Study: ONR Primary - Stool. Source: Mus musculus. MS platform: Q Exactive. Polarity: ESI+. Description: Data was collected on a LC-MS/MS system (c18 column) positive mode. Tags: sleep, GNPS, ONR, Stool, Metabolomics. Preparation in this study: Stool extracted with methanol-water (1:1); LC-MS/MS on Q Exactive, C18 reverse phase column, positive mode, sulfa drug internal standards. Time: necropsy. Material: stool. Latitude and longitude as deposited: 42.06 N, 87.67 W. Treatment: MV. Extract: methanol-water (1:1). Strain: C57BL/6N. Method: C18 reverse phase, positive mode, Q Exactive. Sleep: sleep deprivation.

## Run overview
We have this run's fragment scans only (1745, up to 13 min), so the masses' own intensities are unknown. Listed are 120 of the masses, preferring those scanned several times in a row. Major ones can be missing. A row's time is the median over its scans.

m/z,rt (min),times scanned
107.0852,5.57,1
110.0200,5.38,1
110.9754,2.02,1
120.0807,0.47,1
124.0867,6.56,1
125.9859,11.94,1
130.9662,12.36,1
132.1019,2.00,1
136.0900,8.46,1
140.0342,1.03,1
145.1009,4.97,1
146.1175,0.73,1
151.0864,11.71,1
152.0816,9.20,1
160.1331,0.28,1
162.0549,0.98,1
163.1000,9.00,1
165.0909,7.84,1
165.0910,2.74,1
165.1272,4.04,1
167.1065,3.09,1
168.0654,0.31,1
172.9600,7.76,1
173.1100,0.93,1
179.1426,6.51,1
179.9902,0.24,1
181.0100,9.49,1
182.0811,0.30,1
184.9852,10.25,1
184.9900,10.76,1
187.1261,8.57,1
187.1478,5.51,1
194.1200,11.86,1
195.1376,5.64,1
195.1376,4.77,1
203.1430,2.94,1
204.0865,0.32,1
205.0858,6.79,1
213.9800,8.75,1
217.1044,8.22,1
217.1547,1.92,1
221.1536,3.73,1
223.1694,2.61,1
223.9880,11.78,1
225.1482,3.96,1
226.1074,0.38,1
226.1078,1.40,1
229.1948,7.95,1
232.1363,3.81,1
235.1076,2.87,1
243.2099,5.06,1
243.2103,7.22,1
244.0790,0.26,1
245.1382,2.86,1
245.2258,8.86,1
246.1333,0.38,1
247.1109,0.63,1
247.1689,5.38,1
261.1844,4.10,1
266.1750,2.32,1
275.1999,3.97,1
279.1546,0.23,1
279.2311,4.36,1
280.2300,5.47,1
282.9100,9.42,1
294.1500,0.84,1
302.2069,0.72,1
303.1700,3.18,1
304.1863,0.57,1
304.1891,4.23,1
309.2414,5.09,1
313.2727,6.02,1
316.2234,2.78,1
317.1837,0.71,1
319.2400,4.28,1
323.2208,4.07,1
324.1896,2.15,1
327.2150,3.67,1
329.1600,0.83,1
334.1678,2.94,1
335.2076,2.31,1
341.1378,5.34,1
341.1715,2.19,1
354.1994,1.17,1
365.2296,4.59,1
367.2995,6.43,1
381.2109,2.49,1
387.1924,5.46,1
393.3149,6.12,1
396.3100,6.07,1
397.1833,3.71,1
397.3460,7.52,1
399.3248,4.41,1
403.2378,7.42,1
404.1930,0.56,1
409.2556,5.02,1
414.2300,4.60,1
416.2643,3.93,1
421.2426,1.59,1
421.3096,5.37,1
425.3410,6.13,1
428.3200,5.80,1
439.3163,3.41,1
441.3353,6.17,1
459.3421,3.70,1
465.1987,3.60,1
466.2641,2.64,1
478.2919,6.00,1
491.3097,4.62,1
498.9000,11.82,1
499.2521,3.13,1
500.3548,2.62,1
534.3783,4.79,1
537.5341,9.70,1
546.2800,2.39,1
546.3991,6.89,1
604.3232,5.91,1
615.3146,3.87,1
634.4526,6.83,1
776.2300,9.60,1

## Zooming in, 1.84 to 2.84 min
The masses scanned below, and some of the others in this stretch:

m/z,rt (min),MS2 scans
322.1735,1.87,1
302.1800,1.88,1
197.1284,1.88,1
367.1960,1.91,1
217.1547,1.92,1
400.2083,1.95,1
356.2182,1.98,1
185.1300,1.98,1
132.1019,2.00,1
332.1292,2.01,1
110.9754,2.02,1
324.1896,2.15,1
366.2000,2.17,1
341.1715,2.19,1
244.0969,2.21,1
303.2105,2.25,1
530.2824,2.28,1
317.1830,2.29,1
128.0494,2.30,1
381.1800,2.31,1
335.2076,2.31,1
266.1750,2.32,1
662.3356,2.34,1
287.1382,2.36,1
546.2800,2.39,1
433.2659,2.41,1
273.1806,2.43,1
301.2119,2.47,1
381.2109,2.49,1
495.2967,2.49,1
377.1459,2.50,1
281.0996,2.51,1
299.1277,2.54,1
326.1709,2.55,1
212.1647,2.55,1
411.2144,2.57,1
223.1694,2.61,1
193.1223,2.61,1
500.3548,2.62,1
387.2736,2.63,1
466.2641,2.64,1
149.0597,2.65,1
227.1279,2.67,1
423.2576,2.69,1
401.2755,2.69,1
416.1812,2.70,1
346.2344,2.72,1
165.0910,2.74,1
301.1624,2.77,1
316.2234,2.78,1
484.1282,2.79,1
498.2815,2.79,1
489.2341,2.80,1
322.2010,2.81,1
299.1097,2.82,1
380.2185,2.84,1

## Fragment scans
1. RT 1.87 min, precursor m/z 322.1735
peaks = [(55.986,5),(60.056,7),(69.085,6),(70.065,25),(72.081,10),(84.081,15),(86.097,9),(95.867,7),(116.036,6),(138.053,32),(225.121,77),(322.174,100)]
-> C14H25N3NaO4+; most likely C14H25N3O4 as [M+Na]+. No structure assigned. (p = 0.89).
Candidates for C14H25N3O4 [M+Na]+, with the chance of each:
  Leu-Ala-Pro, CC(C)CC(N)C(=O)NC(C)C(=O)N1CCCC1C(=O)O, p=15%
  Ile-Ala-Pro, CCC(C)C(N)C(=O)NC(C)C(=O)N1CCCC1C(=O)O, p=15%
  not listed, p=70%
Peaks:
  70.065: C4H8N+
  72.081: C4H10N+
  84.081: C5H10N+
  86.097: C5H12N+
  138.053: C5H9NNaO2+ loss of C9H16N2O2
  225.121: C9H18N2NaO3+ loss of C5H7NO
  322.174: C14H25N3NaO4+ (precursor)

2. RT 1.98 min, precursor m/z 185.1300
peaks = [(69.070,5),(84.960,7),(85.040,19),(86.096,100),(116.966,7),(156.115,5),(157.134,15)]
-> Tentative composition C9H17N2O2+. (p = 0.74).
Peaks:
  69.070: C5H9+ loss of C4H8N2O2
  85.040: C3H5N2O+ loss of C6H12O
  86.096: C5H12N+ loss of C4H5NO2
  157.134: C8H17N2O+ loss of CO

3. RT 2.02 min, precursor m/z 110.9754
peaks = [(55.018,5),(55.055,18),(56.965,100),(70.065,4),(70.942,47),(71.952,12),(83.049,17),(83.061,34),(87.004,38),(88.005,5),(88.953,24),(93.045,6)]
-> Likely inorganic or metal-containing ion. (p = 0.80)

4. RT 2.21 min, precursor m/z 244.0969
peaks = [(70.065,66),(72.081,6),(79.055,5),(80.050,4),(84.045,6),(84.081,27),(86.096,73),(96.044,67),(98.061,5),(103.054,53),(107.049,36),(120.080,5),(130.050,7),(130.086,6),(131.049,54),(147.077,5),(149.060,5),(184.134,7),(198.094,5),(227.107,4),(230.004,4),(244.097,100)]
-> Tentative composition C14H14NO3+. A better scan would help confirm this. (p = 0.83).
Peaks:
  70.065: C4H8N+ loss of C10H6O3
  79.055: C6H7+ loss of C8H7NO3
  80.050: C5H6N+ loss of C9H8O3
  84.045: C4H6NO+ loss of C10H8O2
  96.044: C5H6NO+ loss of C9H8O2
  98.061: C5H8NO+ loss of C9H6O2
  103.054: C8H7+ loss of C6H7NO3
  107.049: C7H7O+ loss of C7H7NO2
  120.080: C8H10N+ loss of C6H4O3
  130.050: C5H8NO3+ loss of C9H6
  131.049: C9H7O+ loss of C5H7NO2
  149.060: C9H9O2+ loss of C5H5NO
  244.097: C14H14NO3+ (precursor)

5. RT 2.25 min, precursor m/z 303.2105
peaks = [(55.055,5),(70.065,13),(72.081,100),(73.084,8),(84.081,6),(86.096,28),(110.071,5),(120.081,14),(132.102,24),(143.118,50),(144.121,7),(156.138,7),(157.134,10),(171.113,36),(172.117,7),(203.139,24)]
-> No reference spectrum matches. No formula scored well. Low-mass fragments fit 171.113 C8H15N2O2+, 157.134 C8H17N2O+, 156.138 C9H18NO+, 143.118 C7H15N2O+, 132.102 C6H14NO2+, 86.096 C5H12N+, 84.081 C5H10N+, 72.081 C4H10N+, 70.065 C4H8N+, 55.055 C4H7+. Possible markers: 86.096 (leucine or isoleucine immonium).

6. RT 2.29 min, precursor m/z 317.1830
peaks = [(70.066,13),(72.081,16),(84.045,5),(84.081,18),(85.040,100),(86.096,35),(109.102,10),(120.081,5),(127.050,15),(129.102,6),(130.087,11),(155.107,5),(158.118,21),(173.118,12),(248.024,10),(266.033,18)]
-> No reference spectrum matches. No formula scored well. Low-mass fragments fit 173.118 C9H17O3+, 158.118 C8H16NO2+, 130.087 C6H12NO2+, 129.102 C6H13N2O+, 127.050 C5H7N2O2+, 120.081 C8H10N+, 109.102 C8H13+, 86.096 C5H12N+, 85.040 C3H5N2O+, 84.081 C5H10N+, 72.081 C4H10N+, 70.066 C4H8N+. Possible markers: 86.096 (leucine or isoleucine immonium), 84.081 (lysine or pipecolate immonium).

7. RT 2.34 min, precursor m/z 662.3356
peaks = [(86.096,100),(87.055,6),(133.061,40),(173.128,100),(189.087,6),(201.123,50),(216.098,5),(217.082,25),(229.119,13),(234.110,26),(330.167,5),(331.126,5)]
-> C27H48N7O12+; most likely C27H47N7O12 as [M+H]+. No structure assigned. (p = 0.85).
Peaks:
  86.096: C5H12N+
  87.055: C3H7N2O+
  133.061: C4H9N2O3+
  173.128: C8H17N2O2+
  189.087: C7H13N2O4+
  201.123: C9H17N2O3+
  234.110: C9H12N7O+

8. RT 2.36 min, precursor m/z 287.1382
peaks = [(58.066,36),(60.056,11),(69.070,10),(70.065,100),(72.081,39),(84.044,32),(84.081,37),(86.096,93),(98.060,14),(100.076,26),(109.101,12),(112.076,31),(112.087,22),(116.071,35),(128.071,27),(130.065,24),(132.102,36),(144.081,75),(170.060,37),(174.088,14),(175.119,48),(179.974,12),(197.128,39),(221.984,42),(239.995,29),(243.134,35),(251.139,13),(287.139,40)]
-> Tentative composition C16H19N2O3+. (p = 0.55).
Peaks:
  58.066: C3H8N+
  69.070: C5H9+
  70.065: C4H8N+
  72.081: C4H10N+
  84.044: C4H6NO+
  84.081: C5H10N+
  86.096: C5H12N+
  98.060: C5H8NO+ loss of C11H11NO2
  100.076: C5H10NO+ loss of C11H9NO2
  109.101: C8H13+ loss of C8H6N2O3
  112.076: C6H10NO+ loss of C10H9NO2
  116.071: C5H10NO2+ loss of C11H9NO
  128.071: C6H10NO2+ loss of C10H9NO
  130.065: C9H8N+ loss of C7H11NO3
  132.102: C6H14NO2+ loss of C10H5NO
  144.081: C10H10N+ loss of C6H9NO3
  170.060: C11H8NO+ loss of C5H11NO2
  287.139: C16H19N2O3+ (precursor)

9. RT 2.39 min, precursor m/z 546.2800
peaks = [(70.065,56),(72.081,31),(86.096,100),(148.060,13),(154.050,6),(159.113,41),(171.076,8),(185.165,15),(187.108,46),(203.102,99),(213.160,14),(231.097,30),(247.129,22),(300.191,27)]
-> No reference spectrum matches. Formula candidates: C28H40N3O8+ 0.43. Low-mass fragments fit 171.076 C7H11N2O3+, 159.113 C7H15N2O2+, 154.050 C7H8NO3+, 86.096 C5H12N+, 72.081 C4H10N+, 70.065 C4H8N+. Possible markers: 86.096 (leucine or isoleucine immonium), 70.065 (proline immonium).

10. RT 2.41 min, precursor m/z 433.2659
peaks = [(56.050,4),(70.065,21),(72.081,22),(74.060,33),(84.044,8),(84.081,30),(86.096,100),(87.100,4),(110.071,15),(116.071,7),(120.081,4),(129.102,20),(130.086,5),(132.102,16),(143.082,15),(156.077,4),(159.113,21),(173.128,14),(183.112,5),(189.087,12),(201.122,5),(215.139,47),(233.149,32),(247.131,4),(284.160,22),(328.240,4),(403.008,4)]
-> C19H37N4O7+; most likely C19H36N4O7 as [M+H]+. No structure assigned. (p = 0.79).
Peaks:
  56.050: C3H6N+
  70.065: C4H8N+
  72.081: C4H10N+
  74.060: C3H8NO+
  84.044: C4H6NO+
  84.081: C5H10N+
  86.096: C5H12N+
  110.071: C5H8N3+
  116.071: C5H10NO2+
  120.081: C8H10N+
  129.102: C6H13N2O+
  130.086: C6H12NO2+
  132.102: C6H14NO2+
  143.082: C6H11N2O2+
  156.077: C6H10N3O2+
  159.113: C7H15N2O2+
  173.128: C8H17N2O2+
  183.112: C9H15N2O2+
  189.087: C7H13N2O4+
  201.122: C9H17N2O3+
  215.139: C10H19N2O3+
  233.149: C10H21N2O4+
  284.160: C13H22N3O4+ loss of C6H15NO3

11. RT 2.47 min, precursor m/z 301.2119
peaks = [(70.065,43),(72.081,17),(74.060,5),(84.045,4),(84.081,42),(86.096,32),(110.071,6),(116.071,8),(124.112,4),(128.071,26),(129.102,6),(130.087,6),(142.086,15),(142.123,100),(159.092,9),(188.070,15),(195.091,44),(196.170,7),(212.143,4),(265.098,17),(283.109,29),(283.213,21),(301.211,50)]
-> Tentative composition C15H29N2O4+. (p = 0.55). Likely class: Carboxylic acids and derivatives.
Peaks:
  70.065: C4H8N+
  72.081: C4H10N+
  74.060: C3H8NO+
  84.045: C4H6NO+
  84.081: C5H10N+
  86.096: C5H12N+
  116.071: C5H10NO2+ loss of C10H19NO2
  124.112: C8H14N+ loss of C7H15NO4
  128.071: C6H10NO2+ loss of C9H19NO2
  129.102: C6H13N2O+ loss of C9H16O3
  130.087: C6H12NO2+ loss of C9H17NO2
  142.086: C7H12NO2+ loss of C8H17NO2
  142.123: C8H16NO+ loss of C7H13NO3
  159.092: C10H11N2+
  196.170: C12H22NO+ loss of C3H7NO3
  212.143: C15H18N+
  301.211: C15H29N2O4+ (precursor)

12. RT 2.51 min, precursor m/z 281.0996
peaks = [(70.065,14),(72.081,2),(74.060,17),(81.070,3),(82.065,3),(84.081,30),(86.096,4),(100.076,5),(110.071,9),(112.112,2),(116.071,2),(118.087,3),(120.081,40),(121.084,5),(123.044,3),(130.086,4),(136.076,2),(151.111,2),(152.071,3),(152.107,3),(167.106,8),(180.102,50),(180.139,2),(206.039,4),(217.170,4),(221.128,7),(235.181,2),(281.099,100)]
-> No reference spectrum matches. No formula scored well. Low-mass fragments fit 152.071 C8H10NO2+, 130.086 C6H12NO2+, 120.081 C8H10N+, 118.087 C5H12NO2+, 100.076 C5H10NO+, 86.096 C5H12N+, 84.081 C5H10N+, 82.065 C5H8N+, 81.070 C6H9+, 74.060 C3H8NO+, 70.065 C4H8N+. Possible markers: 120.081 (phenylalanine immonium), 84.081 (lysine or pipecolate immonium), 70.065 (proline immonium).

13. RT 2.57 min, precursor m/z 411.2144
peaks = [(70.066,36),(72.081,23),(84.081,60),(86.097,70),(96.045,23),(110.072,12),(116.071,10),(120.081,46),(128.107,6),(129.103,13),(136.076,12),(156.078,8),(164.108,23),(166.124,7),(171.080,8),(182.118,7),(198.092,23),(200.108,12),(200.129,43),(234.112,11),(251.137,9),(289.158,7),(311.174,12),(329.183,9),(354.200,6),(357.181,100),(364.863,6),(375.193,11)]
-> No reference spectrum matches. No formula scored well. Neutral losses: 2 H2O to 375.193. Low-mass fragments fit 164.108 C10H14NO+, 136.076 C8H10NO+, 129.103 C6H13N2O+, 128.107 C7H14NO+, 120.081 C8H10N+, 116.071 C5H10NO2+, 96.045 C5H6NO+, 86.097 C5H12N+, 84.081 C5H10N+, 72.081 C4H10N+, 70.066 C4H8N+. Possible markers: 120.081 (phenylalanine immonium), 86.097 (leucine or isoleucine immonium), 84.081 (lysine or pipecolate immonium).

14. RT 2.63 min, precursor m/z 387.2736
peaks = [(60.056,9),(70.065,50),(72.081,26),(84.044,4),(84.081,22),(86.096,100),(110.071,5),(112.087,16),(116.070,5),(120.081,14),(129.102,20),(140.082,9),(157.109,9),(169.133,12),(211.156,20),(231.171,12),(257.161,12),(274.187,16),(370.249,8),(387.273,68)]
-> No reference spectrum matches. Formula candidates: C22H35N4O2+ 0.39. Low-mass fragments fit 169.133 C9H17N2O+, 140.082 C6H10N3O+, 129.102 C6H13N2O+, 120.081 C8H10N+, 112.087 C5H10N3+, 86.096 C5H12N+, 84.081 C5H10N+, 72.081 C4H10N+, 70.065 C4H8N+. Possible markers: 86.096 (leucine or isoleucine immonium), 84.081 (lysine or pipecolate immonium), 70.065 (proline immonium).

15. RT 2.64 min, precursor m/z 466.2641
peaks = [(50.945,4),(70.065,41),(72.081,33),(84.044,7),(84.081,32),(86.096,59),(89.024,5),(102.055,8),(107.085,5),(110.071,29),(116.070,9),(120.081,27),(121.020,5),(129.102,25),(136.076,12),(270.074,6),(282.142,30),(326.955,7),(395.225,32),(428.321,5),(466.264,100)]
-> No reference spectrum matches. No formula scored well. Low-mass fragments fit 136.076 C8H10NO+, 129.102 C6H13N2O+, 120.081 C8H10N+, 116.070 C5H10NO2+, 110.071 C5H8N3+, 102.055 C4H8NO2+, 86.096 C5H12N+, 84.081 C5H10N+, 84.044 C4H6NO+, 72.081 C4H10N+, 70.065 C4H8N+. Possible markers: 136.076 (tyrosine immonium), 120.081 (phenylalanine immonium), 110.071 (histidine immonium).

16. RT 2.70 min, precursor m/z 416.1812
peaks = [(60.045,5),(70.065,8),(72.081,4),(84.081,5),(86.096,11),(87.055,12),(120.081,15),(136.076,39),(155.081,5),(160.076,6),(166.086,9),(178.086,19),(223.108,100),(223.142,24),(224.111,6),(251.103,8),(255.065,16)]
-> [M+H]+ of C21H25N3O6; a weak lead is Ser-Tyr-Phe, NC(CO)C(=O)NC(Cc1ccc(O)cc1)C(=O)NC(Cc1ccccc1)C(=O)O or something close to it. (p = 0.68).
Peaks:
  60.045: C2H6NO+
  70.065: C4H8N+
  72.081: C4H10N+
  84.081: C5H10N+
  86.096: C5H12N+
  87.055: C3H7N2O+
  120.081: C8H10N+
  136.076: C8H10NO+
  155.081: C7H11N2O2+
  160.076: C10H10NO+
  166.086: C9H12NO2+
  178.086: C10H12NO2+
  223.108: C11H15N2O3+ loss of C10H11NO3
  251.103: C12H15N2O4+ loss of C9H11NO2
  255.065: C15H11O4+ loss of C6H15N3O2

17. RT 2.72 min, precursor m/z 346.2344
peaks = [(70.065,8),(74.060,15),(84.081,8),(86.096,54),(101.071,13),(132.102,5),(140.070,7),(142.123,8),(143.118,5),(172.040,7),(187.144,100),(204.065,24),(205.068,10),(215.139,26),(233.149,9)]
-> C16H32N3O5+; most likely C16H31N3O5 as [M+H]+. No structure assigned. (p = 0.96). Likely class: Polypeptides.
Candidates for C16H31N3O5 [M+H]+, with the chance of each:
  Thr-Ile-Ile, CCC(C)C(NC(=O)C(NC(=O)C(N)C(C)O)C(C)CC)C(=O)O, p=18%
  Thr-Leu-Ile, CCC(C)C(NC(=O)C(CC(C)C)NC(=O)C(N)C(C)O)C(=O)O, p=5%
  Thr-Ile-Leu, CCC(C)C(NC(=O)C(N)C(C)O)C(=O)NC(CC(C)C)C(=O)O, p=4%
  not listed, p=73%
Peaks:
  70.065: C4H8N+
  74.060: C3H8NO+
  84.081: C5H10N+
  86.096: C5H12N+
  101.071: C4H9N2O+
  132.102: C6H14NO2+
  140.070: C7H10NO2+
  142.123: C8H16NO+
  143.118: C7H15N2O+
  172.040: C10H6NO2+
  187.144: C9H19N2O2+ loss of C7H13NO3
  215.139: C10H19N2O3+ loss of C6H13NO2
  233.149: C10H21N2O4+ loss of C6H11NO

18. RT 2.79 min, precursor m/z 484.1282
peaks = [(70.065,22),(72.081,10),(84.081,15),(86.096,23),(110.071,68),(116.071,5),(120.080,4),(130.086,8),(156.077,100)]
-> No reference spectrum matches. No formula scored well. Low-mass fragments fit 156.077 C6H10N3O2+, 110.071 C5H8N3+, 86.096 C5H12N+, 84.081 C5H10N+, 72.081 C4H10N+, 70.065 C4H8N+. Possible markers: 110.071 (histidine immonium), 84.081 (lysine or pipecolate immonium), 70.065 (proline immonium).

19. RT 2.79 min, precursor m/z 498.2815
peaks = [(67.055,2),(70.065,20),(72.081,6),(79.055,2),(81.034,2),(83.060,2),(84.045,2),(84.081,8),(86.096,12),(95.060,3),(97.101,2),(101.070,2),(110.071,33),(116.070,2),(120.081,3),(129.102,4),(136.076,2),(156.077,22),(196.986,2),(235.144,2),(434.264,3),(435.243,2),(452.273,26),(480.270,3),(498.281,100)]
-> Tentative composition C24H40N3O8+. (p = 0.73). Likely class: Carboxylic acids and derivatives. A better scan would help confirm this.
Peaks:
  67.055: C5H7+
  70.065: C4H8N+
  72.081: C4H10N+
  79.055: C6H7+
  81.034: C5H5O+
  83.060: C4H7N2+
  84.045: C4H6NO+
  84.081: C5H10N+
  86.096: C5H12N+
  95.060: C5H7N2+
  97.101: C7H13+
  101.070: C4H9N2O+
  110.071: C5H8N3+
  116.070: C5H10NO2+
  120.081: C8H10N+
  129.102: C6H13N2O+
  136.076: C8H10NO+
  156.077: C6H10N3O2+
  235.144: C13H19N2O2+
  434.264: C23H36N3O5+ loss of CH2O2 + H2O
  452.273: C23H38N3O6+ loss of CH2O2
  480.270: C24H38N3O7+ loss of H2O
  498.281: C24H40N3O8+ (precursor)

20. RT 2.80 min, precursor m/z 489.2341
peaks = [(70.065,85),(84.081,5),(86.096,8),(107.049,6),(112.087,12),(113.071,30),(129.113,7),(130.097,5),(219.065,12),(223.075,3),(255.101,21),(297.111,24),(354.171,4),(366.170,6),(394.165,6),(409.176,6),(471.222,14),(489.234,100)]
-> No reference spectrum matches. Formula candidates: C24H33N4O7+ 0.25. Neutral losses: H2O to 471.222. Low-mass fragments fit 130.097 C5H12N3O+, 129.113 C5H13N4+, 113.071 C5H9N2O+, 112.087 C5H10N3+, 107.049 C7H7O+, 86.096 C5H12N+, 84.081 C5H10N+, 70.065 C4H8N+. Possible markers: 70.065 (proline immonium).

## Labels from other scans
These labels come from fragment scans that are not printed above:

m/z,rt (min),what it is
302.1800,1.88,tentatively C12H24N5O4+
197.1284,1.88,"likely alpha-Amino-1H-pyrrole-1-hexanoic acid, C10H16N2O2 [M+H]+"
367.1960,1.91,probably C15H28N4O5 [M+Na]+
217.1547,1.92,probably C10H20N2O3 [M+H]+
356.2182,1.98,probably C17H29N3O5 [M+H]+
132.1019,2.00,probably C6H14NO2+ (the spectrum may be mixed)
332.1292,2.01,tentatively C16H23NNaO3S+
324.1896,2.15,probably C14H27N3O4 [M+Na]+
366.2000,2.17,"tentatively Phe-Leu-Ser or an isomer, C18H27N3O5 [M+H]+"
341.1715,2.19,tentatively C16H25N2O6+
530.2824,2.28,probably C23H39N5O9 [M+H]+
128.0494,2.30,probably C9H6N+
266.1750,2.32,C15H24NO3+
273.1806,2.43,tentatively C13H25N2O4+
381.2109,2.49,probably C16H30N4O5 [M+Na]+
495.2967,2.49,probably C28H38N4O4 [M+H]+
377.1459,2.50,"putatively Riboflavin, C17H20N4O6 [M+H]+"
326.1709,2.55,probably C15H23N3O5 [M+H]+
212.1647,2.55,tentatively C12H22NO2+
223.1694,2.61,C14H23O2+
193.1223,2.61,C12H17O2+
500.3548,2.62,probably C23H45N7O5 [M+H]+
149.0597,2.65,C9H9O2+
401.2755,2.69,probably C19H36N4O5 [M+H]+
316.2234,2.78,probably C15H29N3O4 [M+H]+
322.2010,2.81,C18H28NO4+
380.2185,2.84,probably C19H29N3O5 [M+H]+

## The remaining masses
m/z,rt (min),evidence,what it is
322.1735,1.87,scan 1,probably C14H25N3O4 [M+Na]+
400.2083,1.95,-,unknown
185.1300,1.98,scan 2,tentatively C9H17N2O2+
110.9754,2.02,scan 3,probably an inorganic or metal-containing ion
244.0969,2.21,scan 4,tentatively C14H14NO3+
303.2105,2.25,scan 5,unknown
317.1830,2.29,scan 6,unknown
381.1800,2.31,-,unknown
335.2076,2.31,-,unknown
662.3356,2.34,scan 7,probably C27H47N7O12 [M+H]+
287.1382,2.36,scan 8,tentatively C16H19N2O3+
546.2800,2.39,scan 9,unknown
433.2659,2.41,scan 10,probably C19H36N4O7 [M+H]+
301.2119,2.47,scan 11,tentatively C15H29N2O4+
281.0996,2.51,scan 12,unknown
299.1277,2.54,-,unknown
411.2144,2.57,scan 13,unknown
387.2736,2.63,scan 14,unknown
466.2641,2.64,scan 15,unknown
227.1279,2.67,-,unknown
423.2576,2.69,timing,probably [M+Na]+ of the molecule that gives 401.2755 (C19H36N4O5)
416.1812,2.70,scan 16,"tentatively Ser-Tyr-Phe or an isomer, C21H25N3O6 [M+H]+"
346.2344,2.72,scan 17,probably C16H31N3O5 [M+H]+
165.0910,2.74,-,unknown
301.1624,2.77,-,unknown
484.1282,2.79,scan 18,unknown
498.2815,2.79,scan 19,tentatively C24H40N3O8+
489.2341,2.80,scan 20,unknown
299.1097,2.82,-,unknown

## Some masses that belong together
- At 2.69 min, 2 masses probably come from one molecule, C19H36N4O5: 401.2755 [M+H]+ and 423.2576 [M+Na]+.